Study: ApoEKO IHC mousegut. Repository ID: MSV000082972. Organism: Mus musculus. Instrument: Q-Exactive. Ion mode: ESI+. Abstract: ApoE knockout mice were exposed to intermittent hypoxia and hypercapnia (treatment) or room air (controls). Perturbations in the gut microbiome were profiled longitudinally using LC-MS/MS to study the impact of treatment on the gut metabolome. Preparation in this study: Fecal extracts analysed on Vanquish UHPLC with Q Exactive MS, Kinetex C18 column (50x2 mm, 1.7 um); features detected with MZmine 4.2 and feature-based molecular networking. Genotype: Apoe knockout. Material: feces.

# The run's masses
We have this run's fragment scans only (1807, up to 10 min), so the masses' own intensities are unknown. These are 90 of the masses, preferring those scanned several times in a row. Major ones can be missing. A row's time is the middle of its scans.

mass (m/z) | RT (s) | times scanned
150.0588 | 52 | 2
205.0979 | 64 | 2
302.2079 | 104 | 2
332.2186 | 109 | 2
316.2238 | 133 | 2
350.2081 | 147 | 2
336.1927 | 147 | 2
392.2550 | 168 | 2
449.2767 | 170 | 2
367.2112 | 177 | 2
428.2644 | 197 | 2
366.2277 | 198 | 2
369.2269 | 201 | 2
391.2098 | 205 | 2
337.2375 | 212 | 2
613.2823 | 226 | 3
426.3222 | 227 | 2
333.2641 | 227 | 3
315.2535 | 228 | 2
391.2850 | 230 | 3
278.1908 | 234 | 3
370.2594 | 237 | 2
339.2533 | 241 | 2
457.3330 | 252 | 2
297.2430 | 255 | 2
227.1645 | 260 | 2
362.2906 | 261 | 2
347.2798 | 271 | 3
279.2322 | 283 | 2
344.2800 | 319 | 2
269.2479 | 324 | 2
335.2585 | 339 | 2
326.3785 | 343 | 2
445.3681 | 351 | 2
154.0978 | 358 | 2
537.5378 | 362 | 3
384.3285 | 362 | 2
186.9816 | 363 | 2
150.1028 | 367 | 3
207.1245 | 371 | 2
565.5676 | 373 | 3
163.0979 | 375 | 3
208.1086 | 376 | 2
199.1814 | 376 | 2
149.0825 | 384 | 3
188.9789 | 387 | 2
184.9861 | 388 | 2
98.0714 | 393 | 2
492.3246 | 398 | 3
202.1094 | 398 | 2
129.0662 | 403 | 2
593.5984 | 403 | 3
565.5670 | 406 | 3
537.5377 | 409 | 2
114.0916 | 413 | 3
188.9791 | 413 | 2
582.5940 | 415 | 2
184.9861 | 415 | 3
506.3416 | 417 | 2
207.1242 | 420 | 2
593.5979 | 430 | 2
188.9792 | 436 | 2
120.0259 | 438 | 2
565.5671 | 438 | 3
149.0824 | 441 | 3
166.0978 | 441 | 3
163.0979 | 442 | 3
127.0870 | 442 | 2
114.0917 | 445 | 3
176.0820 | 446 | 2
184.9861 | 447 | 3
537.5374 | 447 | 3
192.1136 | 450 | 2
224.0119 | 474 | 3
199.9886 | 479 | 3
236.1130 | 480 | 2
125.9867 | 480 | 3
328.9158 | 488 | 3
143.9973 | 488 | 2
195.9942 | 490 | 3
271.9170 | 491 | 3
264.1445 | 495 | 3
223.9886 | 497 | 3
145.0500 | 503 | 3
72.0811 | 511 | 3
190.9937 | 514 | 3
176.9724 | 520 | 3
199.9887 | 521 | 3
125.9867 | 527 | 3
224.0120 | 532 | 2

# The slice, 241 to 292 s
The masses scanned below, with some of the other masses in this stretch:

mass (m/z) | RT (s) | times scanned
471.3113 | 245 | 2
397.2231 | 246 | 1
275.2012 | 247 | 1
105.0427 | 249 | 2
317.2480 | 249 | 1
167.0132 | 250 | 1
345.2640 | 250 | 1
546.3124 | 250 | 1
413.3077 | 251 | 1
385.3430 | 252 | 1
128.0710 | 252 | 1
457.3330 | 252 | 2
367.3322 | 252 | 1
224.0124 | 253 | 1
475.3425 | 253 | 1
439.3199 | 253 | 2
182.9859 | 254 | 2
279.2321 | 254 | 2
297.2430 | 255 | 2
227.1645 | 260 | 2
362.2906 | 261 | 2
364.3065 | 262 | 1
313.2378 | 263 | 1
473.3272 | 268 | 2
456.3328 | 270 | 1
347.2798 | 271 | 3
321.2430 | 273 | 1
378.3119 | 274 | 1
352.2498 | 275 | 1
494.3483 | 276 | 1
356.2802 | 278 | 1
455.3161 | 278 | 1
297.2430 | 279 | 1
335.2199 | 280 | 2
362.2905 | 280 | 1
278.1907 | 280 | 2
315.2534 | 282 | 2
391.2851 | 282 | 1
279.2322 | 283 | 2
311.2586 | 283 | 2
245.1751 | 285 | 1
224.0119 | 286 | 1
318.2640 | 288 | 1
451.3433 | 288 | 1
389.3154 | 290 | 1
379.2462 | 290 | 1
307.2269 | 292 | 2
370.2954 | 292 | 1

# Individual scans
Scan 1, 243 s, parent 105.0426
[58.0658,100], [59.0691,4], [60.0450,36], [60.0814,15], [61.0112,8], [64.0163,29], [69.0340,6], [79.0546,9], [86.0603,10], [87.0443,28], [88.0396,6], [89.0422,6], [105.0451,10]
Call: Ion formula C4H6N2Na+; adduct and structure open. This ion alone may not settle the call. Much of the strong signal is not assigned to this ion.

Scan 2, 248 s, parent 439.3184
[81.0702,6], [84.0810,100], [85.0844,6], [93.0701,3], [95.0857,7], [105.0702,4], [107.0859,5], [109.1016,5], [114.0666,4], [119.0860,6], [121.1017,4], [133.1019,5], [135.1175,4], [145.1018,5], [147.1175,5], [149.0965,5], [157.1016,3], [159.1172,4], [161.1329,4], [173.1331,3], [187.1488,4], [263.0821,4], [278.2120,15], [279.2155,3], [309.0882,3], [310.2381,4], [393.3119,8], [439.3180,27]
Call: Ion formula probably C24H43N2O5+. This spectrum alone may not be enough to confirm it.
Peak assignments: 81.0702 C6H9+; 84.0810 C5H10N+; 95.0857 C7H11+; 105.0702 C8H9+; 107.0859 C8H11+; 109.1016 C8H13+; 119.0860 C9H11+; 121.1017 C9H13+; 133.1019 C10H13+; 135.1175 C10H15+; 145.1018 C11H13+; 147.1175 C11H15+; 149.0965 C10H13O+; 159.1172 C12H15+; 278.2120 C17H28NO2+; 393.3119 C23H41N2O3+; 439.3180 precursor

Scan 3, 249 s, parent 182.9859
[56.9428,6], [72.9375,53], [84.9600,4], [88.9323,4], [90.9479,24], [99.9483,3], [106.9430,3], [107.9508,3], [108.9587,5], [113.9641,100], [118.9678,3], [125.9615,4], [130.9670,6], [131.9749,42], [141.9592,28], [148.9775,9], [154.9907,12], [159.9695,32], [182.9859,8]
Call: Likely inorganic or metal-containing ion.

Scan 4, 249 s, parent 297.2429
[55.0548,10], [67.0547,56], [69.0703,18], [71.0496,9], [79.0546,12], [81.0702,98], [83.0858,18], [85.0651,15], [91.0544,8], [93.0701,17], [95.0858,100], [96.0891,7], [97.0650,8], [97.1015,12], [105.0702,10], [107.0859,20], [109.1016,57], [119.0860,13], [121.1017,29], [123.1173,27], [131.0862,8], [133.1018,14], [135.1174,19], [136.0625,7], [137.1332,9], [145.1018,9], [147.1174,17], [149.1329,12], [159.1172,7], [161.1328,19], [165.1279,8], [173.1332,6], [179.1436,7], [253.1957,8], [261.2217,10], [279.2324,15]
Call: A weak lead: FA 18:1;O2, C18H34O4, [M+H-H2O]+.
Peak assignments: 55.0548 C4H7+; 67.0547 C5H7+; 69.0703 C5H9+; 71.0496 C4H7O+; 79.0546 C6H7+; 81.0702 C6H9+; 83.0858 C6H11+; 85.0651 C5H9O+; 91.0544 C7H7+; 93.0701 C7H9+; 95.0858 C7H11+; 97.0650 C6H9O+; 97.1015 C7H13+; 105.0702 C8H9+; 107.0859 C8H11+; 109.1016 C8H13+; 119.0860 C9H11+; 121.1017 C9H13+; 123.1173 C9H15+; 131.0862 C10H11+; 133.1018 C10H13+; 135.1174 C10H15+; 137.1332 C10H17+; 145.1018 C11H13+; 147.1174 C11H15+; 149.1329 C11H17+; 159.1172 C12H15+; 161.1328 C12H17+; 165.1279 C11H17O+; 179.1436 C12H19O+; 261.2217 C18H29O+; 279.2324 C18H31O2+

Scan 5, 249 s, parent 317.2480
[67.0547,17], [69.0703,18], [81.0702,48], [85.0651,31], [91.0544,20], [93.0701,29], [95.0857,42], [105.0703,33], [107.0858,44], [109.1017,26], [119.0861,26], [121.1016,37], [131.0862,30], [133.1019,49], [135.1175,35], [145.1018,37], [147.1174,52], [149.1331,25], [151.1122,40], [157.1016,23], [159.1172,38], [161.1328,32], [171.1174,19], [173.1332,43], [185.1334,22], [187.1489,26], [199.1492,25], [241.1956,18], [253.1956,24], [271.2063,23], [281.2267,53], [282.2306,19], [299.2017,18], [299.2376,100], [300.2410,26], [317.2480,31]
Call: C21H32O2, [M+H]+: pregnenolone or an isomer (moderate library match). CC(=O)C1CCC2C3CC=C4CC(O)CCC4(C)C3CCC12C.
Peak assignments: 67.0547 C5H7+; 81.0702 C6H9+; 85.0651 C5H9O+; 91.0544 C7H7+; 93.0701 C7H9+; 95.0857 C7H11+; 105.0703 C8H9+; 107.0858 C8H11+; 109.1017 C8H13+; 119.0861 C9H11+; 121.1016 C9H13+; 131.0862 C10H11+; 133.1019 C10H13+; 135.1175 C10H15+; 145.1018 C11H13+; 147.1174 C11H15+; 149.1331 C11H17+; 151.1122 C10H15O+; 157.1016 C12H13+; 159.1172 C12H15+; 161.1328 C12H17+; 171.1174 C13H15+; 173.1332 C13H17+; 185.1334 C14H17+; 187.1489 C14H19+; 199.1492 C15H19+; 241.1956 C18H25+; 281.2267 C21H29+; 299.2376 C21H31O+; 317.2480 precursor

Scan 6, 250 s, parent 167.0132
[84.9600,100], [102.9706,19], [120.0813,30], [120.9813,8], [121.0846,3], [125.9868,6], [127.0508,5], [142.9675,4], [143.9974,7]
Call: Probably not a sample metabolite as such: calcium adduct ion, CaC5H7N2O2+.

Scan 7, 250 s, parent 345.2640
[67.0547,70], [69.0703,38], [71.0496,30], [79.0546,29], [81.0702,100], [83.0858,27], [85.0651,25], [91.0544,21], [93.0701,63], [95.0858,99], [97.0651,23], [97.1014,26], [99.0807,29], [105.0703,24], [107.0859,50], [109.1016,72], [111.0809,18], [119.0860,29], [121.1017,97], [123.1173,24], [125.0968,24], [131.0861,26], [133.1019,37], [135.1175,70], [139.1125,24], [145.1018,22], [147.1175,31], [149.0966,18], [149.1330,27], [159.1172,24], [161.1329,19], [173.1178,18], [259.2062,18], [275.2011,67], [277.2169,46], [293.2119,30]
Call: Ion C19H37O5+, likely [M+H]+ of C19H36O5; structure open.
Peak assignments: 67.0547 C5H7+; 69.0703 C5H9+; 71.0496 C4H7O+; 79.0546 C6H7+; 81.0702 C6H9+; 83.0858 C6H11+; 85.0651 C5H9O+; 91.0544 C7H7+; 93.0701 C7H9+; 95.0858 C7H11+; 97.0651 C6H9O+; 97.1014 C7H13+; 99.0807 C6H11O+; 105.0703 C8H9+; 107.0859 C8H11+; 109.1016 C8H13+; 111.0809 C7H11O+; 119.0860 C9H11+; 121.1017 C9H13+; 123.1173 C9H15+; 125.0968 C8H13O+; 131.0861 C10H11+; 133.1019 C10H13+; 135.1175 C10H15+; 139.1125 C9H15O+; 145.1018 C11H13+; 147.1175 C11H15+; 149.0966 C10H13O+; 149.1330 C11H17+; 159.1172 C12H15+; 161.1329 C12H17+; 173.1178 C9H17O3+; 259.2062 C18H27O+; 275.2011 C18H27O2+; 277.2169 C18H29O2+; 293.2119 C18H29O3+

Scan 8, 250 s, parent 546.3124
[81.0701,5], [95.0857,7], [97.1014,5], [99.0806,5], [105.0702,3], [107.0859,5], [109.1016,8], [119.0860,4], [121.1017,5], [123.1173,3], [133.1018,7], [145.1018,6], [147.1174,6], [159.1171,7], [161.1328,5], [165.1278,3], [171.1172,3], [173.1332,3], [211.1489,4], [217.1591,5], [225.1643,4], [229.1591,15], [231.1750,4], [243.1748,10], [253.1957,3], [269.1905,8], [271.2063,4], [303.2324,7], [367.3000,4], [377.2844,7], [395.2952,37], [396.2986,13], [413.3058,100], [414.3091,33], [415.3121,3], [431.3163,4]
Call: Ion formula probably C27H48NO8S+.

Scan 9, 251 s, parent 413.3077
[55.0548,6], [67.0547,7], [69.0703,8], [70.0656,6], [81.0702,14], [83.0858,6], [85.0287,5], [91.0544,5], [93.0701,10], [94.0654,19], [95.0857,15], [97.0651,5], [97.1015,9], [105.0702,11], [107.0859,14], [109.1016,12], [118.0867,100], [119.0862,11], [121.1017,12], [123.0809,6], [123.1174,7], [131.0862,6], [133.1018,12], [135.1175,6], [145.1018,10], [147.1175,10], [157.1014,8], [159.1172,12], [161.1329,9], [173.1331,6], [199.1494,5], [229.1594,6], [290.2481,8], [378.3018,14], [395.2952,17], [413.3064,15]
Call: Ion formula C27H41O3+; adduct and structure open. Possibly formed in the source.

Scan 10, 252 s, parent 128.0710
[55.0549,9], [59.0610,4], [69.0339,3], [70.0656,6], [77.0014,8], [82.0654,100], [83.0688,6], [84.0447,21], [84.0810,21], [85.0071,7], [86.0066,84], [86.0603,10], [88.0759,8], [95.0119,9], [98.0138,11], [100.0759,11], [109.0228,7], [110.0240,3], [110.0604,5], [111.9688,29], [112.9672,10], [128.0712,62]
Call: Ion formula probably C6H10NO2+.
Peak assignments: 55.0549 C4H7+; 70.0656 C4H8N+; 82.0654 C5H8N+; 84.0447 C4H6NO+; 84.0810 C5H10N+; 86.0603 C4H8NO+; 100.0759 C5H10NO+; 110.0604 C6H8NO+; 128.0712 precursor

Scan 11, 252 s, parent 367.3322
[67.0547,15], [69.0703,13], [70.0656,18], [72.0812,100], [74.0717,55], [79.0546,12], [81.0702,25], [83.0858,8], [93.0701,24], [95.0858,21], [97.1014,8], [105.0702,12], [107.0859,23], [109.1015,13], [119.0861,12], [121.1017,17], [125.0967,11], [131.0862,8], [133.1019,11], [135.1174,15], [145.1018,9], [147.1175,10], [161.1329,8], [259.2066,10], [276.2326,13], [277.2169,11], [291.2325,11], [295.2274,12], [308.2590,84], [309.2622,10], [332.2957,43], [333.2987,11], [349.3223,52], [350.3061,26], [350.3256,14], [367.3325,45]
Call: Ion formula C22H43N2O2+; adduct and structure open.
Peak assignments: 67.0547 C5H7+; 69.0703 C5H9+; 70.0656 C4H8N+; 72.0812 C4H10N+; 79.0546 C6H7+; 81.0702 C6H9+; 83.0858 C6H11+; 93.0701 C7H9+; 95.0858 C7H11+; 97.1014 C7H13+; 105.0702 C8H9+; 107.0859 C8H11+; 109.1015 C8H13+; 119.0861 C9H11+; 121.1017 C9H13+; 125.0967 C8H13O+; 131.0862 C10H11+; 133.1019 C10H13+; 135.1174 C10H15+; 145.1018 C11H13+; 147.1175 C11H15+; 161.1329 C12H17+; 308.2590 C19H34NO2+; 332.2957 C22H38NO+; 349.3223 C22H41N2O+; 350.3061 C22H40NO2+; 367.3325 precursor

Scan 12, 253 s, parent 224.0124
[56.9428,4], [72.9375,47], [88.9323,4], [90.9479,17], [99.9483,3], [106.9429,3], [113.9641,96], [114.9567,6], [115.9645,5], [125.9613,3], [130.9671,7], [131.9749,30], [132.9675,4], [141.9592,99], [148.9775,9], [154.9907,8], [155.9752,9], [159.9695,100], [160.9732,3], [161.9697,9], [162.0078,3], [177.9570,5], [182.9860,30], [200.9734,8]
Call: Likely inorganic or metal-containing ion.

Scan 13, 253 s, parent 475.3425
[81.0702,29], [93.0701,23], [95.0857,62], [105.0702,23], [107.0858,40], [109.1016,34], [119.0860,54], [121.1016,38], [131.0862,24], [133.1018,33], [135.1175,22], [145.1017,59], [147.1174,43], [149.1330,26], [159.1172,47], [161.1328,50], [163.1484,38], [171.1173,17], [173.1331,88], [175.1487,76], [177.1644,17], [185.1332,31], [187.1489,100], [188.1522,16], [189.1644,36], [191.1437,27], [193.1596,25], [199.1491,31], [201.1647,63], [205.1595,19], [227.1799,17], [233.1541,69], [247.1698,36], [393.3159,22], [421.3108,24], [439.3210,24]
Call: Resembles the [M+H]+ spectrum of ilexgeninA (CC1CCC2(C(=O)O)CCC3(C)C(=CCC4C5(C)CCC(O)C(C)(C(=O)O)C5CCC43C)C2C1(C)O, m/z 503.3367); the precursor differs by -CO. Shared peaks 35, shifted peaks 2. So [M+H]+ of C29H46O5. The scaffold is a hypothesis.
Peak assignments: 81.0702 C6H9+; 93.0701 C7H9+; 95.0857 C7H11+; 105.0702 C8H9+; 107.0858 C8H11+; 109.1016 C8H13+; 119.0860 C9H11+; 121.1016 C9H13+; 131.0862 C10H11+; 133.1018 C10H13+; 135.1175 C10H15+; 145.1017 C11H13+; 147.1174 C11H15+; 149.1330 C11H17+; 159.1172 C12H15+; 161.1328 C12H17+; 163.1484 C12H19+; 171.1173 C13H15+; 173.1331 C13H17+; 175.1487 C13H19+; 177.1644 C13H21+; 185.1332 C14H17+; 187.1489 C14H19+; 189.1644 C14H21+; 191.1437 C13H19O+; 193.1596 C13H21O+; 199.1491 C15H19+; 201.1647 C15H21+; 247.1698 C16H23O2+; 393.3159 C28H41O+; 421.3108 C29H41O2+; 439.3210 C29H43O3+

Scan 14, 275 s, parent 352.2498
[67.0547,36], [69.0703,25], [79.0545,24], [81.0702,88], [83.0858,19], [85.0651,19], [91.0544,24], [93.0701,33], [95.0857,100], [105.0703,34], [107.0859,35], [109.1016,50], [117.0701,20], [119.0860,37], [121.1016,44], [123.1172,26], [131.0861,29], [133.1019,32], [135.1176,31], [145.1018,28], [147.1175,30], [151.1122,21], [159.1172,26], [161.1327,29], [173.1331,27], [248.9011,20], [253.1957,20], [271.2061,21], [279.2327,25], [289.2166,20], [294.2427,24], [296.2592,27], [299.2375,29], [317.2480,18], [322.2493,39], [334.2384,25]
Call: Ion formula probably C20H34NO4+.
Peak assignments: 67.0547 C5H7+; 69.0703 C5H9+; 79.0545 C6H7+; 81.0702 C6H9+; 83.0858 C6H11+; 85.0651 C5H9O+; 91.0544 C7H7+; 93.0701 C7H9+; 95.0857 C7H11+; 105.0703 C8H9+; 107.0859 C8H11+; 109.1016 C8H13+; 117.0701 C9H9+; 119.0860 C9H11+; 121.1016 C9H13+; 123.1172 C9H15+; 131.0861 C10H11+; 133.1019 C10H13+; 135.1176 C10H15+; 145.1018 C11H13+; 147.1175 C11H15+; 151.1122 C10H15O+; 159.1172 C12H15+; 161.1327 C12H17+; 173.1331 C13H17+; 253.1957 C19H25+; 271.2061 C19H27O+; 279.2327 C18H31O2+; 289.2166 C19H29O2+; 294.2427 C18H32NO2+; 296.2592 C18H34NO2+; 334.2384 C20H32NO3+

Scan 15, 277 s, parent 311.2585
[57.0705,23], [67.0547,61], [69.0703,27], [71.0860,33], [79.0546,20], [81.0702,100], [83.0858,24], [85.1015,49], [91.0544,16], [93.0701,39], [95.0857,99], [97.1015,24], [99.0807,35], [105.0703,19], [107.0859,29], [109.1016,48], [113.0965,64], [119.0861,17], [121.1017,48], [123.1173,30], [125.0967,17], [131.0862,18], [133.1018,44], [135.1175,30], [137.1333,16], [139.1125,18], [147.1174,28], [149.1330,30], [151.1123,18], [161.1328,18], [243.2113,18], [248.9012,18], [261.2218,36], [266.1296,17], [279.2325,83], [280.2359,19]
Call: A weak lead: FA 18:2;O methyl ester, C19H34O3, [M+H]+.
Peak assignments: 57.0705 C4H9+; 67.0547 C5H7+; 69.0703 C5H9+; 71.0860 C5H11+; 79.0546 C6H7+; 81.0702 C6H9+; 83.0858 C6H11+; 85.1015 C6H13+; 91.0544 C7H7+; 93.0701 C7H9+; 95.0857 C7H11+; 97.1015 C7H13+; 99.0807 C6H11O+; 105.0703 C8H9+; 107.0859 C8H11+; 109.1016 C8H13+; 113.0965 C7H13O+; 119.0861 C9H11+; 121.1017 C9H13+; 123.1173 C9H15+; 125.0967 C8H13O+; 131.0862 C10H11+; 133.1018 C10H13+; 135.1175 C10H15+; 137.1333 C10H17+; 139.1125 C9H15O+; 147.1174 C11H15+; 149.1330 C11H17+; 151.1123 C10H15O+; 161.1328 C12H17+; 243.2113 C18H27+; 261.2218 C18H29O+; 279.2325 C18H31O2+

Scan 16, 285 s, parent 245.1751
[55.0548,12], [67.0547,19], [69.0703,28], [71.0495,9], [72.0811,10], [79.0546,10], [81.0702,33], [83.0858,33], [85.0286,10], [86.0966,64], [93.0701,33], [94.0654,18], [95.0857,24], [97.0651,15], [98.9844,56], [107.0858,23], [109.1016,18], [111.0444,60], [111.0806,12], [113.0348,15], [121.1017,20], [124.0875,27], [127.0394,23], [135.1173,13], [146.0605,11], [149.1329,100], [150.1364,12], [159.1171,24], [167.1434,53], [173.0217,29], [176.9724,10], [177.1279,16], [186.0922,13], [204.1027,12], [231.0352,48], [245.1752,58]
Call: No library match. No formula scored well. By mass alone: 167.1434 C11H19O+, 124.0875 C6H10N3+, 111.0806 C7H11O+, 109.1016 C8H13+, 97.0651 C6H9O+, 95.0857 C7H11+, 94.0654 C6H8N+, 86.0966 C5H12N+, 85.0286 C4H5O2+, 83.0858 C6H11+, 81.0702 C6H9+, 72.0811 C4H10N+, 71.0495 C4H7O+, 69.0703 C5H9+, 67.0547 C5H7+, 55.0548 C4H7+.

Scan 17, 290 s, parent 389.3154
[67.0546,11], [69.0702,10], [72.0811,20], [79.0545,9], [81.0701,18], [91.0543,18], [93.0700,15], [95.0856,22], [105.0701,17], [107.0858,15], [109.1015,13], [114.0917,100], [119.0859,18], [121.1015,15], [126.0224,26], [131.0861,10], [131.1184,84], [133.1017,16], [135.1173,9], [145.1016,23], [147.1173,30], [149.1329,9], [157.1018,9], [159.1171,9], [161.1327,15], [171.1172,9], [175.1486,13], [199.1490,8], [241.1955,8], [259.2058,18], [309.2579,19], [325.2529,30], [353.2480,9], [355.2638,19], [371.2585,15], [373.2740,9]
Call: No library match. Candidate ion formulas, none certain: C24H41N2O2+ 0.17. By mass alone: 171.1172 C13H15+, 161.1327 C12H17+, 159.1171 C12H15+, 157.1018 C12H13+, 149.1329 C11H17+, 147.1173 C11H15+, 145.1016 C11H13+, 135.1173 C10H15+, 133.1017 C10H13+, 131.1184 C6H15N2O+, 131.0861 C10H11+, 121.1015 C9H13+, 119.0859 C9H11+, 114.0917 C6H12NO+, 109.1015 C8H13+, 107.0858 C8H11+, 105.0701 C8H9+, 95.0856 C7H11+, 93.0700 C7H9+, 91.0543 C7H7+, 81.0701 C6H9+, 79.0545 C6H7+, 72.0811 C4H10N+, 69.0702 C5H9+, 67.0546 C5H7+.

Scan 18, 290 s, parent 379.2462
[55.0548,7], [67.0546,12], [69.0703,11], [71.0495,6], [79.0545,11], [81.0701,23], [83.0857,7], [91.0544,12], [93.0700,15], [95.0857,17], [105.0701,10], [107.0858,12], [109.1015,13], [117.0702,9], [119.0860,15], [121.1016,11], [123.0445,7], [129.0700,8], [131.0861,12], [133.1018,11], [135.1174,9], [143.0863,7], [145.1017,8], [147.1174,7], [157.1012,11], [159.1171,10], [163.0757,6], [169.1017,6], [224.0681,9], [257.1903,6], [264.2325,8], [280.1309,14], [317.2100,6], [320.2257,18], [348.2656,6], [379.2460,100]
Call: Ion formula probably C20H36NaO5+. This ion alone may not settle the call.
Peak assignments: 55.0548 C4H7+; 67.0546 C5H7+; 69.0703 C5H9+; 71.0495 C4H7O+; 79.0545 C6H7+; 81.0701 C6H9+; 83.0857 C6H11+; 91.0544 C7H7+; 93.0700 C7H9+; 95.0857 C7H11+; 105.0701 C8H9+; 107.0858 C8H11+; 109.1015 C8H13+; 117.0702 C9H9+; 119.0860 C9H11+; 121.1016 C9H13+; 123.0445 C7H7O2+; 129.0700 C10H9+; 131.0861 C10H11+; 133.1018 C10H13+; 135.1174 C10H15+; 143.0863 C11H11+; 145.1017 C11H13+; 147.1174 C11H15+; 157.1012 C12H13+; 159.1171 C12H15+; 163.0757 C10H11O2+; 169.1017 C13H13+; 257.1903 C18H25O+; 317.2100 C18H30NaO3+; 379.2460 precursor

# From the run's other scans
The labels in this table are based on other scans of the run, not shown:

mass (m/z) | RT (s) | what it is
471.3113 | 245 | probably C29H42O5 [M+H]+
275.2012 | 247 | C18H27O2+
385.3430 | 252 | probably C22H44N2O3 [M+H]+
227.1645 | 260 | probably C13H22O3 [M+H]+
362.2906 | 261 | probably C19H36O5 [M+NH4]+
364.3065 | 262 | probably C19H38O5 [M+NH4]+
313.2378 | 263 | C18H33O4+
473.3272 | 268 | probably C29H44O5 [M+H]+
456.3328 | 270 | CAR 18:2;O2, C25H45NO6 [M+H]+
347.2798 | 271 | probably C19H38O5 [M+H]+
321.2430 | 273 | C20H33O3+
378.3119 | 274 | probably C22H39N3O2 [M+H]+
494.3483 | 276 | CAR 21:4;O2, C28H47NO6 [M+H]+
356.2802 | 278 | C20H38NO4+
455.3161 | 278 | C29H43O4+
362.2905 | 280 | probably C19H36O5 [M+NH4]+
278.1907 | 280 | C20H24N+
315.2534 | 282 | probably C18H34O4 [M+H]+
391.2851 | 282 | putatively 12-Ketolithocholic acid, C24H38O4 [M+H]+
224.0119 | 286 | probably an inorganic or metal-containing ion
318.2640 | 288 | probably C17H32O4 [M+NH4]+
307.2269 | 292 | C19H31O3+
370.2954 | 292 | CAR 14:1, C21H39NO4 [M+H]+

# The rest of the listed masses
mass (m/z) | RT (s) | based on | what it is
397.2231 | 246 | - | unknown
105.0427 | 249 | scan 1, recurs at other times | probably C4H6N2Na+ (the spectrum may be mixed) (perhaps background, or a peak's tail)
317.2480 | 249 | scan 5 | tentatively pregnenolone or an isomer, C21H32O2 [M+H]+
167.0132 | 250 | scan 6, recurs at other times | probably a calcium adduct ion (perhaps background, or a peak's tail)
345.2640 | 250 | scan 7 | probably C19H36O5 [M+H]+
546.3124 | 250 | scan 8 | tentatively C27H48NO8S+
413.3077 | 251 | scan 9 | probably C27H41O3+
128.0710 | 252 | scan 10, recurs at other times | tentatively C6H10NO2+ (perhaps background, or a peak's tail)
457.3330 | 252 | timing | probably [M+H-H2O]+ of the molecule that gives 475.3425 (C29H46O5)
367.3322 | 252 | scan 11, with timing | probably [M+H-H2O]+ of the molecule that gives 385.3430 (C22H44N2O3)
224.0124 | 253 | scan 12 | probably an inorganic or metal-containing ion
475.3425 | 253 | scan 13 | probably C29H46O5 [M+H]+
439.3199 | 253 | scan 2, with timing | tentatively C24H43N2O5+, though it may just be [M+H-2H2O]+ of the molecule that gives 475.3425 (C29H46O5)
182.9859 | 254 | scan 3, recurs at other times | probably an inorganic or metal-containing ion (perhaps background, or a peak's tail)
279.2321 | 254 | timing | probably [M+H-2H2O]+ of the molecule that gives 297.2430 (tentatively FA 18:1;O2)
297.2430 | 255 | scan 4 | tentatively FA 18:1;O2, C18H34O4 [M+H-H2O]+
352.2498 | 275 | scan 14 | tentatively C20H34NO4+
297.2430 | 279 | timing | probably [M+H-H2O]+ of the molecule that gives 315.2534 (C18H34O4)
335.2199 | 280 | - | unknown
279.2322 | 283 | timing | probably [M+H-2H2O]+ of the molecule that gives 315.2534 (C18H34O4)
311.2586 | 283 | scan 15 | tentatively FA 18:2;O methyl ester, C19H34O3 [M+H]+
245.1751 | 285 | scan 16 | unknown
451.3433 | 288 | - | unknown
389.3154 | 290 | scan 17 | unknown
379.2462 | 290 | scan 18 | tentatively C20H36NaO5+

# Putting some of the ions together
- At 252 s, 2 masses probably come from one molecule, C22H44N2O3: 385.3430 [M+H]+ and 367.3322 [M+H-H2O]+.
- At 253 s, 2 masses probably come from one molecule, C29H46O5: 475.3425 [M+H]+ and 457.3330 [M+H-H2O]+.
- At 255 s, 2 masses probably come from one molecule, tentatively FA 18:1;O2 (C18H34O4): 297.2430 [M+H-H2O]+ and 279.2321 [M+H-2H2O]+.
- At 282 s, 3 masses probably come from one molecule, C18H34O4: 315.2534 [M+H]+, 297.2430 [M+H-H2O]+ and 279.2322 [M+H-2H2O]+.